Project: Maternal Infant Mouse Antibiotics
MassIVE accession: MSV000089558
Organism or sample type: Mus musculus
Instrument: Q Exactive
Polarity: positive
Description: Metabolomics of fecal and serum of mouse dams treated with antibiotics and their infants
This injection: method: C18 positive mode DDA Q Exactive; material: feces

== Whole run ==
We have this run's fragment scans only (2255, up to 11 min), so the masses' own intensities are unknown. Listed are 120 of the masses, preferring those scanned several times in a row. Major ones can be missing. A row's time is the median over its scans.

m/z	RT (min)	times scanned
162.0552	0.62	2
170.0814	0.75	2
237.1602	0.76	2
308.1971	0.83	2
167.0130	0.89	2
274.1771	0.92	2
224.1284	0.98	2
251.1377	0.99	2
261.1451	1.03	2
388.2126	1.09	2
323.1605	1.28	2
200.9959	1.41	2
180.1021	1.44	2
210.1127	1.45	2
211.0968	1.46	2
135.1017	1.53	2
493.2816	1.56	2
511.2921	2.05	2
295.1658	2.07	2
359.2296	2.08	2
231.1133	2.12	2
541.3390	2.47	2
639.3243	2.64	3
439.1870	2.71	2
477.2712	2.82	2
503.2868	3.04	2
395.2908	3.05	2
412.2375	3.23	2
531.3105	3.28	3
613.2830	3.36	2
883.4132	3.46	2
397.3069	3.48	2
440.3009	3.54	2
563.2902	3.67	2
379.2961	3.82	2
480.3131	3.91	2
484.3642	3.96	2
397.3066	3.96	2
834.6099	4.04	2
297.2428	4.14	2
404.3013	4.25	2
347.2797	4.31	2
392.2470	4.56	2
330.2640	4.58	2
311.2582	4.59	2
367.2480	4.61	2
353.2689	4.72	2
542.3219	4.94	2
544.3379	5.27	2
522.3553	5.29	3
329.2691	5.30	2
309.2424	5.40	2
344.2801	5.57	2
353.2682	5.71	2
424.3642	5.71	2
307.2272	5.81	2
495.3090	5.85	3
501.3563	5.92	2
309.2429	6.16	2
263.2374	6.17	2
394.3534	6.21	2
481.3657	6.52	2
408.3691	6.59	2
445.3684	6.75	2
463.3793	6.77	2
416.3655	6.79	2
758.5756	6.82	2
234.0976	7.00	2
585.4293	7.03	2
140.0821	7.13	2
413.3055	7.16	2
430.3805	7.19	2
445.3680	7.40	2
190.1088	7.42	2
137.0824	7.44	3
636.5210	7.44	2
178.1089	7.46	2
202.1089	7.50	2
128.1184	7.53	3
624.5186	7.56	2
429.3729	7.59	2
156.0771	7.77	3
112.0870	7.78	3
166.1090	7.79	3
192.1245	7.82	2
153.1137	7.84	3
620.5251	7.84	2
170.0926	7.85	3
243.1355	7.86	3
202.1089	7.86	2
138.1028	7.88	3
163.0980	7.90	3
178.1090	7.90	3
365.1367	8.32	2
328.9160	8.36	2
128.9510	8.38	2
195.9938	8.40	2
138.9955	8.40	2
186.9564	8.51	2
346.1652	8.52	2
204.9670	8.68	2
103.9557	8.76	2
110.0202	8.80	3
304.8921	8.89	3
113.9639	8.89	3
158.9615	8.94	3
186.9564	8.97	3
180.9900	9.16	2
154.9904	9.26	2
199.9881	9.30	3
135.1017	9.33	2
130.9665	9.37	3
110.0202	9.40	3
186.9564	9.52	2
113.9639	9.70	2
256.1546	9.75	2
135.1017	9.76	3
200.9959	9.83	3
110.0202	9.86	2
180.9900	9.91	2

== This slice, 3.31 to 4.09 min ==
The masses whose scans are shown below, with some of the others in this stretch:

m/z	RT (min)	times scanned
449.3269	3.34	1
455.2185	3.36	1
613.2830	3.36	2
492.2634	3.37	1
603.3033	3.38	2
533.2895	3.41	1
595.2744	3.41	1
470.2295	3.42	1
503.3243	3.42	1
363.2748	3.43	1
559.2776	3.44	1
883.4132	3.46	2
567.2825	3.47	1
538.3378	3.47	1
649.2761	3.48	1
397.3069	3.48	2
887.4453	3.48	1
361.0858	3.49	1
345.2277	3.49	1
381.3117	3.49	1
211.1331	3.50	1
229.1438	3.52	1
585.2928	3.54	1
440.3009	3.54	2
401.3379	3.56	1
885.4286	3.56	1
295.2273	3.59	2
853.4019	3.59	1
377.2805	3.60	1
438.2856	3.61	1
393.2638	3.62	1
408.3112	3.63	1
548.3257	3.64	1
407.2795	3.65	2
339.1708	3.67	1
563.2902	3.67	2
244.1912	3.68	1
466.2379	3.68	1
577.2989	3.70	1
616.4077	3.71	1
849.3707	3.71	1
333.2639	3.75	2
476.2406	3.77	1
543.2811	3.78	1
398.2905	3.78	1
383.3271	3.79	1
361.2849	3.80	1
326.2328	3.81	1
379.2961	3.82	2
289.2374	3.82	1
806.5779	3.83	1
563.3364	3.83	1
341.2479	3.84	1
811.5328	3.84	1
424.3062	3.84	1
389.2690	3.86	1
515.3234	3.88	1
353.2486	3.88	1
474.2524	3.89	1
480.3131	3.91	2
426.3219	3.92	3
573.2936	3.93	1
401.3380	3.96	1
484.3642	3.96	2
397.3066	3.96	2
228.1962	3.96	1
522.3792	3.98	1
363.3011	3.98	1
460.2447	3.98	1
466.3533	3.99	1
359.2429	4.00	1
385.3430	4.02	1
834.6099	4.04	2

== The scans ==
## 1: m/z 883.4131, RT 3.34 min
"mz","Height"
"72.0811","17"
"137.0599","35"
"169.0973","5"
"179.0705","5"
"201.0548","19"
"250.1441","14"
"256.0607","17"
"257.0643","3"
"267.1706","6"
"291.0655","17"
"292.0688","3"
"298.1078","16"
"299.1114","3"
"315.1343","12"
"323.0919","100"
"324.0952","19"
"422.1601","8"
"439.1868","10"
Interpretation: By mass alone: 137.0599 C8H9O2+, 72.0811 C4H10N+.

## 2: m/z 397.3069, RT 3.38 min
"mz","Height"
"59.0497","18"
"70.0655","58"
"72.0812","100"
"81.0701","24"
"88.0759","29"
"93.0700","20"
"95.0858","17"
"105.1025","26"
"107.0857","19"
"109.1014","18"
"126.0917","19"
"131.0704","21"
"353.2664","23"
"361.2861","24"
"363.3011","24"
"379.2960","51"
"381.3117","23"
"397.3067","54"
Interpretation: C22H41N2O4+; most likely C22H40N2O4 as [M+H]+. No structure assigned. (p = 0.73).
Peak formulas, by exact mass: 397.3067: precursor; 379.2960: C22H39N2O3+ (loss of H2O); 361.2861: C22H37N2O2+ (loss of 2 H2O); 131.0704: C6H11O3+; 126.0917: C7H12NO+; 109.1014: C8H13+; 107.0857: C8H11+; 105.1025: C4H13N2O+; 95.0858: C7H11+; 93.0700: C7H9+; 88.0759: C4H10NO+; 81.0701: C6H9+; 72.0812: C4H10N+; 70.0655: C4H8N+; 59.0497: C3H7O+

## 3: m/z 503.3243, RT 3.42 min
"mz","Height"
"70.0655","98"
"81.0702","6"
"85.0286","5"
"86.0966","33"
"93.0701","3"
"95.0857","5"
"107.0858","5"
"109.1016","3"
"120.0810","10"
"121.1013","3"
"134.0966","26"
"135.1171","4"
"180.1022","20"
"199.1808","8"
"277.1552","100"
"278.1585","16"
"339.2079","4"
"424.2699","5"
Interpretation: By mass alone: 134.0966 C9H12N+, 120.0810 C8H10N+, 95.0857 C7H11+, 86.0966 C5H12N+, 81.0702 C6H9+, 70.0655 C4H8N+. Possible markers: 86.0966 (leucine or isoleucine immonium), 70.0655 (proline immonium).

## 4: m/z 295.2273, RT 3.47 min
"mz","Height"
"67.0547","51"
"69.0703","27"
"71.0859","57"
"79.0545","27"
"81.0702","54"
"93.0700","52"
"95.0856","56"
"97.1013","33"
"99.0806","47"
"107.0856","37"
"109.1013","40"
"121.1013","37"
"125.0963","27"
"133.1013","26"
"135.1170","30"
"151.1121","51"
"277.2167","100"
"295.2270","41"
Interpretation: The ion is C18H31O3+. (p = 1.00). Likely class: Fatty Acyls.
Peak formulas, by exact mass: 295.2270: precursor; 277.2167: C18H29O2+ (loss of H2O); 151.1121: C10H15O+; 135.1170: C10H15+; 133.1013: C10H13+; 125.0963: C8H13O+; 109.1013: C8H13+; 107.0856: C8H11+; 99.0806: C6H11O+; 97.1013: C7H13+; 95.0856: C7H11+; 93.0700: C7H9+; 81.0702: C6H9+; 79.0545: C6H7+; 71.0859: C5H11+; 69.0703: C5H9+; 67.0547: C5H7+

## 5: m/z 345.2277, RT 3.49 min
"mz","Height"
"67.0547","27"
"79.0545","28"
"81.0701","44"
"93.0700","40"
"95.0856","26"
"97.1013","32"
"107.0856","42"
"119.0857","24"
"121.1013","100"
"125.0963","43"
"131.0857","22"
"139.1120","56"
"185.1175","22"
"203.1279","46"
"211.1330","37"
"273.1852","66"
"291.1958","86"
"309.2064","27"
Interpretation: C18H33O6+; most likely C18H32O6 as [M+H]+. No structure assigned. (p = 0.98).
Ranked candidates for C18H32O6 [M+H]+: delta14-9-PhytoF, CCC(O)C=CC(O)C1CC(O)C(CCCCCCCC(=O)O)O1 (0.13); FA 18:2+4O, CCC(O)C1CC(O)C(C=CC(O)CCCCCCCC(=O)O)O1 (0.08); delta10-13-PhytoF, CCC1OC(C(O)C=CC(O)CCCCCCCC(=O)O)CC1O (0.06); delta14-10-PhytoF, CCC(O)C=CC1OC(C(O)CCCCCCCC(=O)O)CC1O (0.04); other (0.69)
Peak formulas, by exact mass: 309.2064: C18H29O4+ (loss of 2 H2O); 291.1958: C18H27O3+ (loss of 3 H2O); 273.1852: C18H25O2+; 211.1330: C12H19O3+; 203.1279: C10H19O4+; 185.1175: C10H17O3+; 139.1120: C9H15O+; 131.0857: C10H11+; 125.0963: C8H13O+; 119.0857: C9H11+; 107.0856: C8H11+; 97.1013: C7H13+; 95.0856: C7H11+; 93.0700: C7H9+; 81.0701: C6H9+; 79.0545: C6H7+; 67.0547: C5H7+

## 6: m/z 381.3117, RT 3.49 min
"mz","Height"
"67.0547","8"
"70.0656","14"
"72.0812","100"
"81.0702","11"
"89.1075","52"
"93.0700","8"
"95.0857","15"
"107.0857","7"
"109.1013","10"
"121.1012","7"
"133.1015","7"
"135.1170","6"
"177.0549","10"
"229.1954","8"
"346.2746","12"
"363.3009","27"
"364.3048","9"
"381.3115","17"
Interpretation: C22H41N2O3+; most likely C22H40N2O3 as [M+H]+. No structure assigned. (p = 0.80).
Ranked candidates for C22H40N2O3 [M+H]+: CCCCCC(O)C=CC1CCC(=O)C1CCCCC(=O)NCCCCN (in silico) (0.11); other (0.89)
Peak formulas, by exact mass: 381.3115: precursor; 363.3009: C22H39N2O2+ (loss of H2O); 346.2746: C22H36NO2+ (loss of H2O + NH3); 177.0549: C10H9O3+; 135.1170: C10H15+; 133.1015: C10H13+; 109.1013: C8H13+; 107.0857: C8H11+; 95.0857: C7H11+; 93.0700: C7H9+; 89.1075: C4H13N2+; 81.0702: C6H9+; 72.0812: C4H10N+; 70.0656: C4H8N+; 67.0547: C5H7+

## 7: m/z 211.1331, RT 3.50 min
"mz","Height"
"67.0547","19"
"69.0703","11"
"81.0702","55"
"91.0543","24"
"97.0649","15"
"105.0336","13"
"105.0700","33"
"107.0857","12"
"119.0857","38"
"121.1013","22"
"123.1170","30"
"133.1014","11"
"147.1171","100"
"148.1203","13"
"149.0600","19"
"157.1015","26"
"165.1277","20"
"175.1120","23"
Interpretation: The ion is C12H19O3+. (p = 1.00).
Peak formulas, by exact mass: 175.1120: C12H15O+ (loss of 2 H2O); 165.1277: C11H17O+ (loss of CH2O2); 157.1015: C12H13+ (loss of 3 H2O); 149.0600: C9H9O2+; 147.1171: C11H15+ (loss of CH2O2 + H2O); 133.1014: C10H13+ (loss of C2H6O3); 123.1170: C9H15+ (loss of C3H4O3); 119.0857: C9H11+ (loss of C3H8O3); 107.0857: C8H11+; 105.0700: C8H9+; 105.0336: C7H5O+; 97.0649: C6H9O+; 91.0543: C7H7+; 81.0702: C6H9+; 69.0703: C5H9+; 67.0547: C5H7+

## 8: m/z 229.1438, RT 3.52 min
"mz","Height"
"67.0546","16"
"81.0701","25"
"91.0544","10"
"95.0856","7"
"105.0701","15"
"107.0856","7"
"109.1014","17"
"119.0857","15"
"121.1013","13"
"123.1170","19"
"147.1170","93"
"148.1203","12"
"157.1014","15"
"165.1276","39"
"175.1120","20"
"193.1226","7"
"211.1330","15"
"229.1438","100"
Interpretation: The ion is C12H21O4+. (p = 1.00).
Peak formulas, by exact mass: 229.1438: precursor; 211.1330: C12H19O3+ (loss of H2O); 193.1226: C12H17O2+ (loss of 2 H2O); 175.1120: C12H15O+ (loss of 3 H2O); 165.1276: C11H17O+ (loss of CH2O2 + H2O); 157.1014: C12H13+; 147.1170: C11H15+; 123.1170: C9H15+; 119.0857: C9H11+; 109.1014: C8H13+; 107.0856: C8H11+; 105.0701: C8H9+; 95.0856: C7H11+; 91.0544: C7H7+; 81.0701: C6H9+; 67.0546: C5H7+

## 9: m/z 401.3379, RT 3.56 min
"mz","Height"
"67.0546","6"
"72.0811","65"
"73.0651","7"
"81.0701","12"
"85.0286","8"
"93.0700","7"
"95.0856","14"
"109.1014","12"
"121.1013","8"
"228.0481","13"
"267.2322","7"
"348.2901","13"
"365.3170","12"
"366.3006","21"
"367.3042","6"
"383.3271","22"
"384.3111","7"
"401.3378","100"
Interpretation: C22H45N2O4+; most likely C22H44N2O4 as [M+H]+. No structure assigned. (p = 0.95).
Peak formulas, by exact mass: 401.3378: precursor; 384.3111: C22H42NO4+ (loss of NH3); 383.3271: C22H43N2O3+ (loss of H2O); 366.3006: C22H40NO3+ (loss of H2O + NH3); 365.3170: C22H41N2O2+ (loss of 2 H2O); 348.2901: C22H38NO2+ (loss of 2 H2O + NH3); 267.2322: C17H31O2+; 109.1014: C8H13+; 95.0856: C7H11+; 93.0700: C7H9+; 85.0286: C4H5O2+; 81.0701: C6H9+; 73.0651: C4H9O+; 72.0811: C4H10N+; 67.0546: C5H7+

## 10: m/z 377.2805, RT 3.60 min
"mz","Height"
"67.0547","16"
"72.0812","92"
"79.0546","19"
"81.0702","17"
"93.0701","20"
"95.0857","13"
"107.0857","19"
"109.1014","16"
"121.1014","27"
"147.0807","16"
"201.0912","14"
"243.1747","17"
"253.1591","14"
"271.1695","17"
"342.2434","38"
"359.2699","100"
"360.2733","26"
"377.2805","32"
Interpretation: The ion is C22H37N2O3+. (p = 0.99).
Peak formulas, by exact mass: 377.2805: precursor; 359.2699: C22H35N2O2+ (loss of H2O); 342.2434: C22H32NO2+ (loss of H2O + NH3); 243.1747: C17H23O+; 201.0912: C13H13O2+; 147.0807: C10H11O+; 109.1014: C8H13+; 107.0857: C8H11+; 95.0857: C7H11+; 93.0701: C7H9+; 81.0702: C6H9+; 79.0546: C6H7+; 72.0812: C4H10N+; 67.0547: C5H7+

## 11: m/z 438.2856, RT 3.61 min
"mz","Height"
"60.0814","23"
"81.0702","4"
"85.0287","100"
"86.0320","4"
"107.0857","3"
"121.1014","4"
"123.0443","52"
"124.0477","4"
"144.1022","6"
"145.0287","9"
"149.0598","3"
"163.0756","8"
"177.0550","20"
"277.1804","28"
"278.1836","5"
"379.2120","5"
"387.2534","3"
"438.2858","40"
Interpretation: [M+H]+ of CAR 17:4;O2, C24H39NO6 (rule-based lipid annotation).
Peak formulas, by exact mass: 438.2858: precursor; 379.2120: C21H31O6+ (loss of C3H9N); 277.1804: C17H25O3+; 177.0550: C10H9O3+; 163.0756: C10H11O2+; 145.0287: C9H5O2+; 144.1022: C7H14NO2+; 123.0443: C7H7O2+; 85.0287: C4H5O2+; 81.0702: C6H9+; 60.0814: C3H10N+

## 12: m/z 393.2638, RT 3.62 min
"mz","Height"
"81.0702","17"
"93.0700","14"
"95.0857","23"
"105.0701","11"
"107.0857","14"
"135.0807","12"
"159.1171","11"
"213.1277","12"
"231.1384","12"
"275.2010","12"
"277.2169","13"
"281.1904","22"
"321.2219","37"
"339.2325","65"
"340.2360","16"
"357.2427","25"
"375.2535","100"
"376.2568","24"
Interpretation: The ion is C23H37O5+. (p = 1.00).
Peak formulas, by exact mass: 375.2535: C23H35O4+ (loss of H2O); 357.2427: C23H33O3+ (loss of 2 H2O); 339.2325: C23H31O2+ (loss of 3 H2O); 321.2219: C23H29O+; 281.1904: C20H25O+; 277.2169: C18H29O2+; 275.2010: C18H27O2+; 231.1384: C15H19O2+; 213.1277: C15H17O+; 159.1171: C12H15+; 135.0807: C9H11O+; 107.0857: C8H11+; 105.0701: C8H9+; 95.0857: C7H11+; 93.0700: C7H9+; 81.0702: C6H9+

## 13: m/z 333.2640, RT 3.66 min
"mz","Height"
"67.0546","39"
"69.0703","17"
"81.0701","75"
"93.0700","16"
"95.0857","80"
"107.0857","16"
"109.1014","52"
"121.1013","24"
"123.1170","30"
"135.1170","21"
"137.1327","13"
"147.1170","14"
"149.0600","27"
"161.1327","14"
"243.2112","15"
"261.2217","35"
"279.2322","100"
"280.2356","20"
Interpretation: C18H37O5+; most likely C18H36O5 as [M+H]+. No structure assigned. (p = 0.96).
Ranked candidates for C18H36O5 [M+H]+: CCCCCC(O)C(O)CC(O)CCCCCCCCC(=O)O (in silico) (0.05); 9,10,13-trihydroxystearic acid, CCCCCC(O)CCC(O)C(O)CCCCCCCC(=O)O (0.04); 9,12,13-trihydroxyoctadecanoic acid, CCCCCC(O)C(O)CCC(O)CCCCCCCC(=O)O (in silico) (0.03); other (0.88)
Peak formulas, by exact mass: 279.2322: C18H31O2+ (loss of 3 H2O); 261.2217: C18H29O+; 243.2112: C18H27+; 161.1327: C12H17+; 147.1170: C11H15+; 137.1327: C10H17+; 135.1170: C10H15+; 123.1170: C9H15+; 109.1014: C8H13+; 107.0857: C8H11+; 95.0857: C7H11+; 93.0700: C7H9+; 81.0701: C6H9+; 69.0703: C5H9+; 67.0546: C5H7+

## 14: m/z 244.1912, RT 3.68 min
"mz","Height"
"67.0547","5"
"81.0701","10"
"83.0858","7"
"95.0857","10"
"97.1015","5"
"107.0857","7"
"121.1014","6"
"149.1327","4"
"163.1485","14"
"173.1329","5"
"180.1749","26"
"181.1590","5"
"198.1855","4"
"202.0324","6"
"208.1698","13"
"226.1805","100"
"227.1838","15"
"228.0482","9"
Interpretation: C13H26NO3+; most likely C13H25NO3 as [M+H]+. No structure assigned. (p = 0.97). Likely class: Fatty Acyls.
Ranked candidates for C13H25NO3 [M+H]+: 13-amino-13-oxotridecanoic acid, NC(=O)CCCCCCCCCCCC(=O)O (in silico) (0.21); other (0.79)
Peak formulas, by exact mass: 226.1805: C13H24NO2+ (loss of H2O); 208.1698: C13H22NO+ (loss of 2 H2O); 198.1855: C12H24NO+ (loss of CH2O2); 181.1590: C12H21O+ (loss of CH5NO2); 180.1749: C12H22N+ (loss of CH2O2 + H2O); 173.1329: C13H17+; 163.1485: C12H19+; 149.1327: C11H17+; 107.0857: C8H11+; 97.1015: C7H13+; 95.0857: C7H11+; 83.0858: C6H11+; 81.0701: C6H9+; 67.0547: C5H7+

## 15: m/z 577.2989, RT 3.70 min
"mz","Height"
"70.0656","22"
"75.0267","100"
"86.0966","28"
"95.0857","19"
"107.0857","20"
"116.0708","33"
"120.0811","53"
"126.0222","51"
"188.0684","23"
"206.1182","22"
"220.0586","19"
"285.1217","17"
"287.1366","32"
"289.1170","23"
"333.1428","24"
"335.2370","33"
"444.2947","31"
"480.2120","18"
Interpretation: By mass alone: 120.0811 C8H10N+, 116.0708 C5H10NO2+, 107.0857 C8H11+, 95.0857 C7H11+, 86.0966 C5H12N+, 70.0656 C4H8N+. Possible markers: 120.0811 (phenylalanine immonium), 86.0966 (leucine or isoleucine immonium), 70.0656 (proline immonium).

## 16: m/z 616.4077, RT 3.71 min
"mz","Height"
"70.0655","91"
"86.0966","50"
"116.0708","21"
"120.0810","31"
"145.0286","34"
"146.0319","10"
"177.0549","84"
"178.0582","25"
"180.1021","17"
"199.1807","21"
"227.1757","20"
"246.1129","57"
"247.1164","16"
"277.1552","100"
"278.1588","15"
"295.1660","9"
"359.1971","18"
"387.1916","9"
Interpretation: By mass alone: 120.0810 C8H10N+, 116.0708 C5H10NO2+, 86.0966 C5H12N+, 70.0655 C4H8N+. Possible markers: 120.0810 (phenylalanine immonium), 86.0966 (leucine or isoleucine immonium), 70.0655 (proline immonium).

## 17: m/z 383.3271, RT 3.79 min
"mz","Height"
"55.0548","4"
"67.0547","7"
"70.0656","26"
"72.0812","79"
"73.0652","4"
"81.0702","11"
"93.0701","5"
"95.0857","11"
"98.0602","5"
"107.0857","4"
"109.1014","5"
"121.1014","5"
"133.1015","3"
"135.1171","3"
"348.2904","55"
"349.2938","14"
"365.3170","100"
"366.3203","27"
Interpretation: C22H43N2O3+; most likely C22H42N2O3 as [M+H]+. No structure assigned. (p = 0.97).
Peak formulas, by exact mass: 365.3170: C22H41N2O2+ (loss of H2O); 348.2904: C22H38NO2+ (loss of H2O + NH3); 109.1014: C8H13+; 107.0857: C8H11+; 98.0602: C5H8NO+; 95.0857: C7H11+; 93.0701: C7H9+; 81.0702: C6H9+; 72.0812: C4H10N+; 70.0656: C4H8N+; 67.0547: C5H7+; 55.0548: C4H7+

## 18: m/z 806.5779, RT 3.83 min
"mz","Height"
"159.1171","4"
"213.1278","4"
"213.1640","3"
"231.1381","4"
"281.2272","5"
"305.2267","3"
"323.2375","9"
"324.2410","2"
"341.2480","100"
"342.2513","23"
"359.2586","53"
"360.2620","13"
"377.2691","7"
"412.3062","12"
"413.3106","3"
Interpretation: [2M+NH4]+ of C23H38O5; probably Norcholic acid, CC(CC(=O)O)C1CCC2C3C(O)CC4CC(O)CCC4(C)C3CC(O)C12C or a near isomer. This ion alone may not settle the call. (p = 0.83).
Peak formulas, by exact mass: 412.3062: C23H42NO5+; 377.2691: C23H37O4+; 359.2586: C23H35O3+; 341.2480: C23H33O2+; 323.2375: C23H31O+; 281.2272: C21H29+; 213.1278: C15H17O+

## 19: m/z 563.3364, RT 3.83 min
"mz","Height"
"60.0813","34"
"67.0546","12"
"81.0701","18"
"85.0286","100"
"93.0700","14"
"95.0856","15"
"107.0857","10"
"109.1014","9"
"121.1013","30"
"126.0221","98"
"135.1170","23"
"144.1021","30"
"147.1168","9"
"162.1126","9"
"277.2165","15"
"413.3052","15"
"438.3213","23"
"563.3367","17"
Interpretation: C27H51N2O8S+; most likely C27H50N2O8S as [M+H]+. No structure assigned. (p = 0.95).
Ranked candidates for C27H50N2O8S [M+H]+: C[N+](C)(C)CC(CC(=O)[O-])OC(=O)CCCCCCCC=CCCCCCCCC(=O)NCCS(=O)(=O)O (in silico) (0.19); other (0.81)
Peak formulas, by exact mass: 563.3367: precursor; 438.3213: C25H44NO5+; 277.2165: C18H29O2+; 162.1126: C7H16NO3+; 147.1168: C11H15+; 144.1021: C7H14NO2+; 135.1170: C10H15+; 126.0221: C2H8NO3S+; 109.1014: C8H13+; 107.0857: C8H11+; 95.0856: C7H11+; 93.0700: C7H9+; 85.0286: C4H5O2+; 81.0701: C6H9+; 67.0546: C5H7+; 60.0813: C3H10N+

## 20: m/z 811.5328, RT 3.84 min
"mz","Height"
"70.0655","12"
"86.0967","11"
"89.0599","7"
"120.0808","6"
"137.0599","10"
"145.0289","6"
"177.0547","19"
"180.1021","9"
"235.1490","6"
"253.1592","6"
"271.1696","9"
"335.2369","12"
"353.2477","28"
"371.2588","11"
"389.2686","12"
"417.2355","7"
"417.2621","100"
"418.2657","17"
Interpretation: Comes out with scan 18, and together they fit one molecule, C23H38O5, as [2M+NH4]+ there and [2M+Na]+ here. From this scan alone: By mass alone: 137.0599 C8H9O2+, 120.0808 C8H10N+, 89.0599 C4H9O2+, 86.0967 C5H12N+, 70.0655 C4H8N+.

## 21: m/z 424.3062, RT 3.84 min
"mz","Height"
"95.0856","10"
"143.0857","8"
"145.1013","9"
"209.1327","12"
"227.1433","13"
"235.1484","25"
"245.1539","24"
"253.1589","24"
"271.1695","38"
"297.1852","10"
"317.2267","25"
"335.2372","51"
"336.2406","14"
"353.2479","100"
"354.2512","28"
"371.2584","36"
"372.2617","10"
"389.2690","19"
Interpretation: Tentatively 7-Ketodeoxycholic acid, CC(CCC(=O)O)C1CCC2C3C(=O)CC4CC(O)CCC4(C)C3CC(O)C12C (C24H38O5, [M+NH4]+). (p = 0.67). Likely class: Steroids and steroid derivatives.
Ranked candidates for C24H38O5 [M+NH4]+: 7-Ketodeoxycholic acid, CC(CCC(=O)O)C1CCC2C3C(=O)CC4CC(O)CCC4(C)C3CC(O)C12C (0.67); other (0.33)
Peak formulas, by exact mass: 389.2690: C24H37O4+ (loss of H2O + NH3); 371.2584: C24H35O3+ (loss of 2 H2O + NH3); 353.2479: C24H33O2+; 335.2372: C24H31O+; 227.1433: C16H19O+; 209.1327: C16H17+; 145.1013: C11H13+; 143.0857: C11H11+; 95.0856: C7H11+

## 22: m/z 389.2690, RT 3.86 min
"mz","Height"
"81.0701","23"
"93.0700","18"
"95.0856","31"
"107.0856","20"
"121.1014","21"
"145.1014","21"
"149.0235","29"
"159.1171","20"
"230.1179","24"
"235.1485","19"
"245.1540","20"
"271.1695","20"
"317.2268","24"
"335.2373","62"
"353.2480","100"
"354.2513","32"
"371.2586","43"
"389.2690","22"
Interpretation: Comes out with scan 21, and the two masses fit one molecule, C24H38O5, as [M+NH4]+ there and [M+H-H2O]+ here. The ion is then C24H37O4+.
Peak formulas, by exact mass: 389.2690: precursor; 371.2586: C24H35O3+ (loss of H2O); 353.2480: C24H33O2+ (loss of 2 H2O); 335.2373: C24H31O+ (loss of 3 H2O); 317.2268: C24H29+; 271.1695: C18H23O2+; 245.1540: C16H21O2+; 159.1171: C12H15+; 149.0235: C8H5O3+; 145.1014: C11H13+; 107.0856: C8H11+; 95.0856: C7H11+; 93.0700: C7H9+; 81.0701: C6H9+

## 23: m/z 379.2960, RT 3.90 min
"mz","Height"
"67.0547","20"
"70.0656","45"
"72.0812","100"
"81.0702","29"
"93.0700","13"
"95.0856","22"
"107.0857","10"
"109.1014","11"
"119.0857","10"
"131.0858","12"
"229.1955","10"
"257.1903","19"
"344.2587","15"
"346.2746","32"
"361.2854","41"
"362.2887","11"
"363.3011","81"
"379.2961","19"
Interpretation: Best ion formula, uncertain: C22H39N2O3+. (p = 0.89).
Peak formulas, by exact mass: 379.2961: precursor; 361.2854: C22H37N2O2+ (loss of H2O); 344.2587: C22H34NO2+ (loss of H2O + NH3); 229.1955: C17H25+; 131.0858: C10H11+; 119.0857: C9H11+; 109.1014: C8H13+; 107.0857: C8H11+; 95.0856: C7H11+; 93.0700: C7H9+; 81.0702: C6H9+; 72.0812: C4H10N+; 70.0656: C4H8N+; 67.0547: C5H7+

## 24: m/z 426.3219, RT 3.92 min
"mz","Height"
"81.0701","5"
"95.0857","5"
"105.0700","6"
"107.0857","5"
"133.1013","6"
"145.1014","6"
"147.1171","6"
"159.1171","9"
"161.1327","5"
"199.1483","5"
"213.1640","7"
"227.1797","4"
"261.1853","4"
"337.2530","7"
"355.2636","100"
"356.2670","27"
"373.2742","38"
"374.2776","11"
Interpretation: [M+NH4]+, C24H40O5, CC(CCC(=O)O)C1CCC2C3C(O)CC4CC(O)CCC4(C)C3CC(O)C12C, cholic acid [level 2]. Compound class: Steroids and steroid derivatives.
Peak formulas, by exact mass: 373.2742: C24H37O3+ (loss of 2 H2O + NH3); 355.2636: C24H35O2+; 337.2530: C24H33O+; 227.1797: C17H23+; 213.1640: C16H21+; 199.1483: C15H19+; 161.1327: C12H17+; 159.1171: C12H15+; 147.1171: C11H15+; 145.1014: C11H13+; 133.1013: C10H13+; 107.0857: C8H11+; 105.0700: C8H9+; 95.0857: C7H11+; 81.0701: C6H9+

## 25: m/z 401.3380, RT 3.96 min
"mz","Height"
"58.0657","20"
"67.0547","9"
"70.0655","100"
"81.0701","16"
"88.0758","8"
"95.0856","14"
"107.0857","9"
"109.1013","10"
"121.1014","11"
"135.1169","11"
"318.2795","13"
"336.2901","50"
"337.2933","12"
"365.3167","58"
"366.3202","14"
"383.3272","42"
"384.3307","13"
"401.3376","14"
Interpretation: C22H45N2O4+; most likely C22H44N2O4 as [M+H]+. No structure assigned. (p = 0.96).
Peak formulas, by exact mass: 401.3376: precursor; 383.3272: C22H43N2O3+ (loss of H2O); 365.3167: C22H41N2O2+ (loss of 2 H2O); 336.2901: C21H38NO2+; 318.2795: C21H36NO+; 135.1169: C10H15+; 109.1013: C8H13+; 107.0857: C8H11+; 95.0856: C7H11+; 88.0758: C4H10NO+; 81.0701: C6H9+; 70.0655: C4H8N+; 67.0547: C5H7+; 58.0657: C3H8N+

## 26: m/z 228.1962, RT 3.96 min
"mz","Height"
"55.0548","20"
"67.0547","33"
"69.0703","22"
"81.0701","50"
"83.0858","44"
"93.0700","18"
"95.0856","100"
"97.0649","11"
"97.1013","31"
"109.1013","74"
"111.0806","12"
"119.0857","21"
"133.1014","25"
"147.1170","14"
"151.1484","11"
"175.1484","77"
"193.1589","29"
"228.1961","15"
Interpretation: The ion is C13H26NO2+. (p = 1.00). Likely class: Fatty Acyls.
Peak formulas, by exact mass: 228.1961: precursor; 193.1589: C13H21O+ (loss of H2O + NH3); 175.1484: C13H19+ (loss of 2 H2O + NH3); 151.1484: C11H19+ (loss of C2H7NO2); 147.1170: C11H15+; 133.1014: C10H13+; 119.0857: C9H11+; 111.0806: C7H11O+; 109.1013: C8H13+; 97.1013: C7H13+; 97.0649: C6H9O+; 95.0856: C7H11+; 93.0700: C7H9+; 83.0858: C6H11+; 81.0701: C6H9+; 69.0703: C5H9+; 67.0547: C5H7+; 55.0548: C4H7+

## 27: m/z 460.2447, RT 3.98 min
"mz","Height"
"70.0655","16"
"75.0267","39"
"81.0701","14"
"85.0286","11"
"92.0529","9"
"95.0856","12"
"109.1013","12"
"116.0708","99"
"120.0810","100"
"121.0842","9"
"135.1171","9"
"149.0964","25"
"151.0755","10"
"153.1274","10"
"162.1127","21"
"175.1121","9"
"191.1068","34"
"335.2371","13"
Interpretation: C24H34N3O6+; most likely C24H33N3O6 as [M+H]+. No structure assigned. (p = 0.90). Likely class: Carboxylic acids and derivatives. A better scan would help confirm this.
Peak formulas, by exact mass: 335.2371: C22H29N3+•; 191.1068: C12H15O2+; 175.1121: C12H15O+; 162.1127: C7H16NO3+; 153.1274: C10H17O+; 151.0755: C9H11O2+; 149.0964: C10H13O+; 135.1171: C10H15+; 120.0810: C8H10N+; 116.0708: C5H10NO2+; 109.1013: C8H13+; 95.0856: C7H11+; 85.0286: C4H5O2+; 81.0701: C6H9+; 70.0655: C4H8N+

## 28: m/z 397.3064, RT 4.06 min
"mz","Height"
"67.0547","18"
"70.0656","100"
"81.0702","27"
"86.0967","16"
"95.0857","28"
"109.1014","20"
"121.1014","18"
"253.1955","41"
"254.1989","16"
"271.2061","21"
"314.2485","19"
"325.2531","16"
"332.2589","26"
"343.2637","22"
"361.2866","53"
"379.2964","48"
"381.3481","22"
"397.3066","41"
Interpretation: Best ion formula, uncertain: C22H41N2O4+. (p = 0.83).
Peak formulas, by exact mass: 397.3066: precursor; 379.2964: C22H39N2O3+ (loss of H2O); 361.2866: C22H37N2O2+ (loss of 2 H2O); 332.2589: C21H34NO2+; 314.2485: C21H32NO+; 271.2061: C19H27O+; 253.1955: C19H25+; 109.1014: C8H13+; 95.0857: C7H11+; 86.0967: C5H12N+; 81.0702: C6H9+; 70.0656: C4H8N+; 67.0547: C5H7+

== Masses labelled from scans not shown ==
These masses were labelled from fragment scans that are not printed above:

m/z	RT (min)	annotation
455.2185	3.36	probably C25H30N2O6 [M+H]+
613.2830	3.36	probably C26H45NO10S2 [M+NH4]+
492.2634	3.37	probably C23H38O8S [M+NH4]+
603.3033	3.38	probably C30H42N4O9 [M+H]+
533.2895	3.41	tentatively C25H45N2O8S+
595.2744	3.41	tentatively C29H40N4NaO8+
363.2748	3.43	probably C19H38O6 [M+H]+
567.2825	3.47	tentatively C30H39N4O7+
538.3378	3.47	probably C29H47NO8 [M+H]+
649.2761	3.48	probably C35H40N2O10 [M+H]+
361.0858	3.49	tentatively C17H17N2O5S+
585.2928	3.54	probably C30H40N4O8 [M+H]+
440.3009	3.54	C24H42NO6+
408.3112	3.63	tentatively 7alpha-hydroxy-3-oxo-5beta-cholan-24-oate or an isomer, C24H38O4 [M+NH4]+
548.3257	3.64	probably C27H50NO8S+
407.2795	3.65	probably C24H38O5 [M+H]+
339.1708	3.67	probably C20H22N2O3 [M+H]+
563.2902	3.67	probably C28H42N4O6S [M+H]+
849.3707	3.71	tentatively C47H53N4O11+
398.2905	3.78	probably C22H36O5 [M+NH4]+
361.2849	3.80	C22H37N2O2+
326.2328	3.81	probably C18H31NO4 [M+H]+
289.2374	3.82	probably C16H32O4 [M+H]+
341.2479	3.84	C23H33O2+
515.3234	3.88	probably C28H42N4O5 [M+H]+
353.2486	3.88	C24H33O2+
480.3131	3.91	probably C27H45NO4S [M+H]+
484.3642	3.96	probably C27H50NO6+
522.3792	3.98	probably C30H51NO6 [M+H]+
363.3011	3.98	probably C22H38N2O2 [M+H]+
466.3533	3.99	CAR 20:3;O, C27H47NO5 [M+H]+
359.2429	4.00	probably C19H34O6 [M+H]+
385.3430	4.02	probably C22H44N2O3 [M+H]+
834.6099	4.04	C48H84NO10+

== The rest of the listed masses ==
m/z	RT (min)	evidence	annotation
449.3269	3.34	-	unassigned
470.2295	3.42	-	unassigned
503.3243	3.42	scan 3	unassigned
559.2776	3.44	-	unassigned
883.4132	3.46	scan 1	unassigned
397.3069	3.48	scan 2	probably C22H40N2O4 [M+H]+
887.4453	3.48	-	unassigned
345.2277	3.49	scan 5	probably C18H32O6 [M+H]+
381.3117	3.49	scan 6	probably C22H40N2O3 [M+H]+
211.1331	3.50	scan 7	C12H19O3+
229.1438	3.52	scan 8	C12H21O4+
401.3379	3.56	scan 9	probably C22H44N2O4 [M+H]+
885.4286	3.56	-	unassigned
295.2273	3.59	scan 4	C18H31O3+
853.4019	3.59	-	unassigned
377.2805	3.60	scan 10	C22H37N2O3+
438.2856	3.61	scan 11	CAR 17:4;O2, C24H39NO6 [M+H]+
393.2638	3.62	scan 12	C23H37O5+
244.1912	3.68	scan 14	probably C13H25NO3 [M+H]+
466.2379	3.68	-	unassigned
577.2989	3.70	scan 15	unassigned
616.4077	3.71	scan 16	unassigned
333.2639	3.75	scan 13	probably C18H36O5 [M+H]+
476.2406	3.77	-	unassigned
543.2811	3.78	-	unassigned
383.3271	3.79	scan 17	probably C22H42N2O3 [M+H]+
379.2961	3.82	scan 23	tentatively C22H39N2O3+
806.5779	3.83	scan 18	likely Norcholic acid or an isomer, C23H38O5 [2M+NH4]+
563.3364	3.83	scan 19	probably C27H50N2O8S [M+H]+
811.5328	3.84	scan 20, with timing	probably [2M+Na]+ of the molecule that gives 806.5779 (likely Norcholic acid or an isomer)
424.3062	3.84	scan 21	tentatively 7-Ketodeoxycholic acid, C24H38O5 [M+NH4]+
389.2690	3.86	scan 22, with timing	probably [M+H-H2O]+ of the molecule that gives 424.3062 (tentatively 7-Ketodeoxycholic acid)
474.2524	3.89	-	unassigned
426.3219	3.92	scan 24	putatively cholic acid, C24H40O5 [M+NH4]+
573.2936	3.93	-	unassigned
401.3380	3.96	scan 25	probably C22H44N2O4 [M+H]+
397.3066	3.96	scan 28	tentatively C22H41N2O4+
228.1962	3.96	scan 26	C13H26NO2+
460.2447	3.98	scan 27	probably C24H33N3O6 [M+H]+

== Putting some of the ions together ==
- At 3.83 min, 2 masses probably come from one molecule, likely Norcholic acid or an isomer (C23H38O5): 806.5779 [2M+NH4]+ and 811.5328 [2M+Na]+.
- At 3.84 min, 2 masses probably come from one molecule, tentatively 7-Ketodeoxycholic acid (C24H38O5): 424.3062 [M+NH4]+ and 389.2690 [M+H-H2O]+.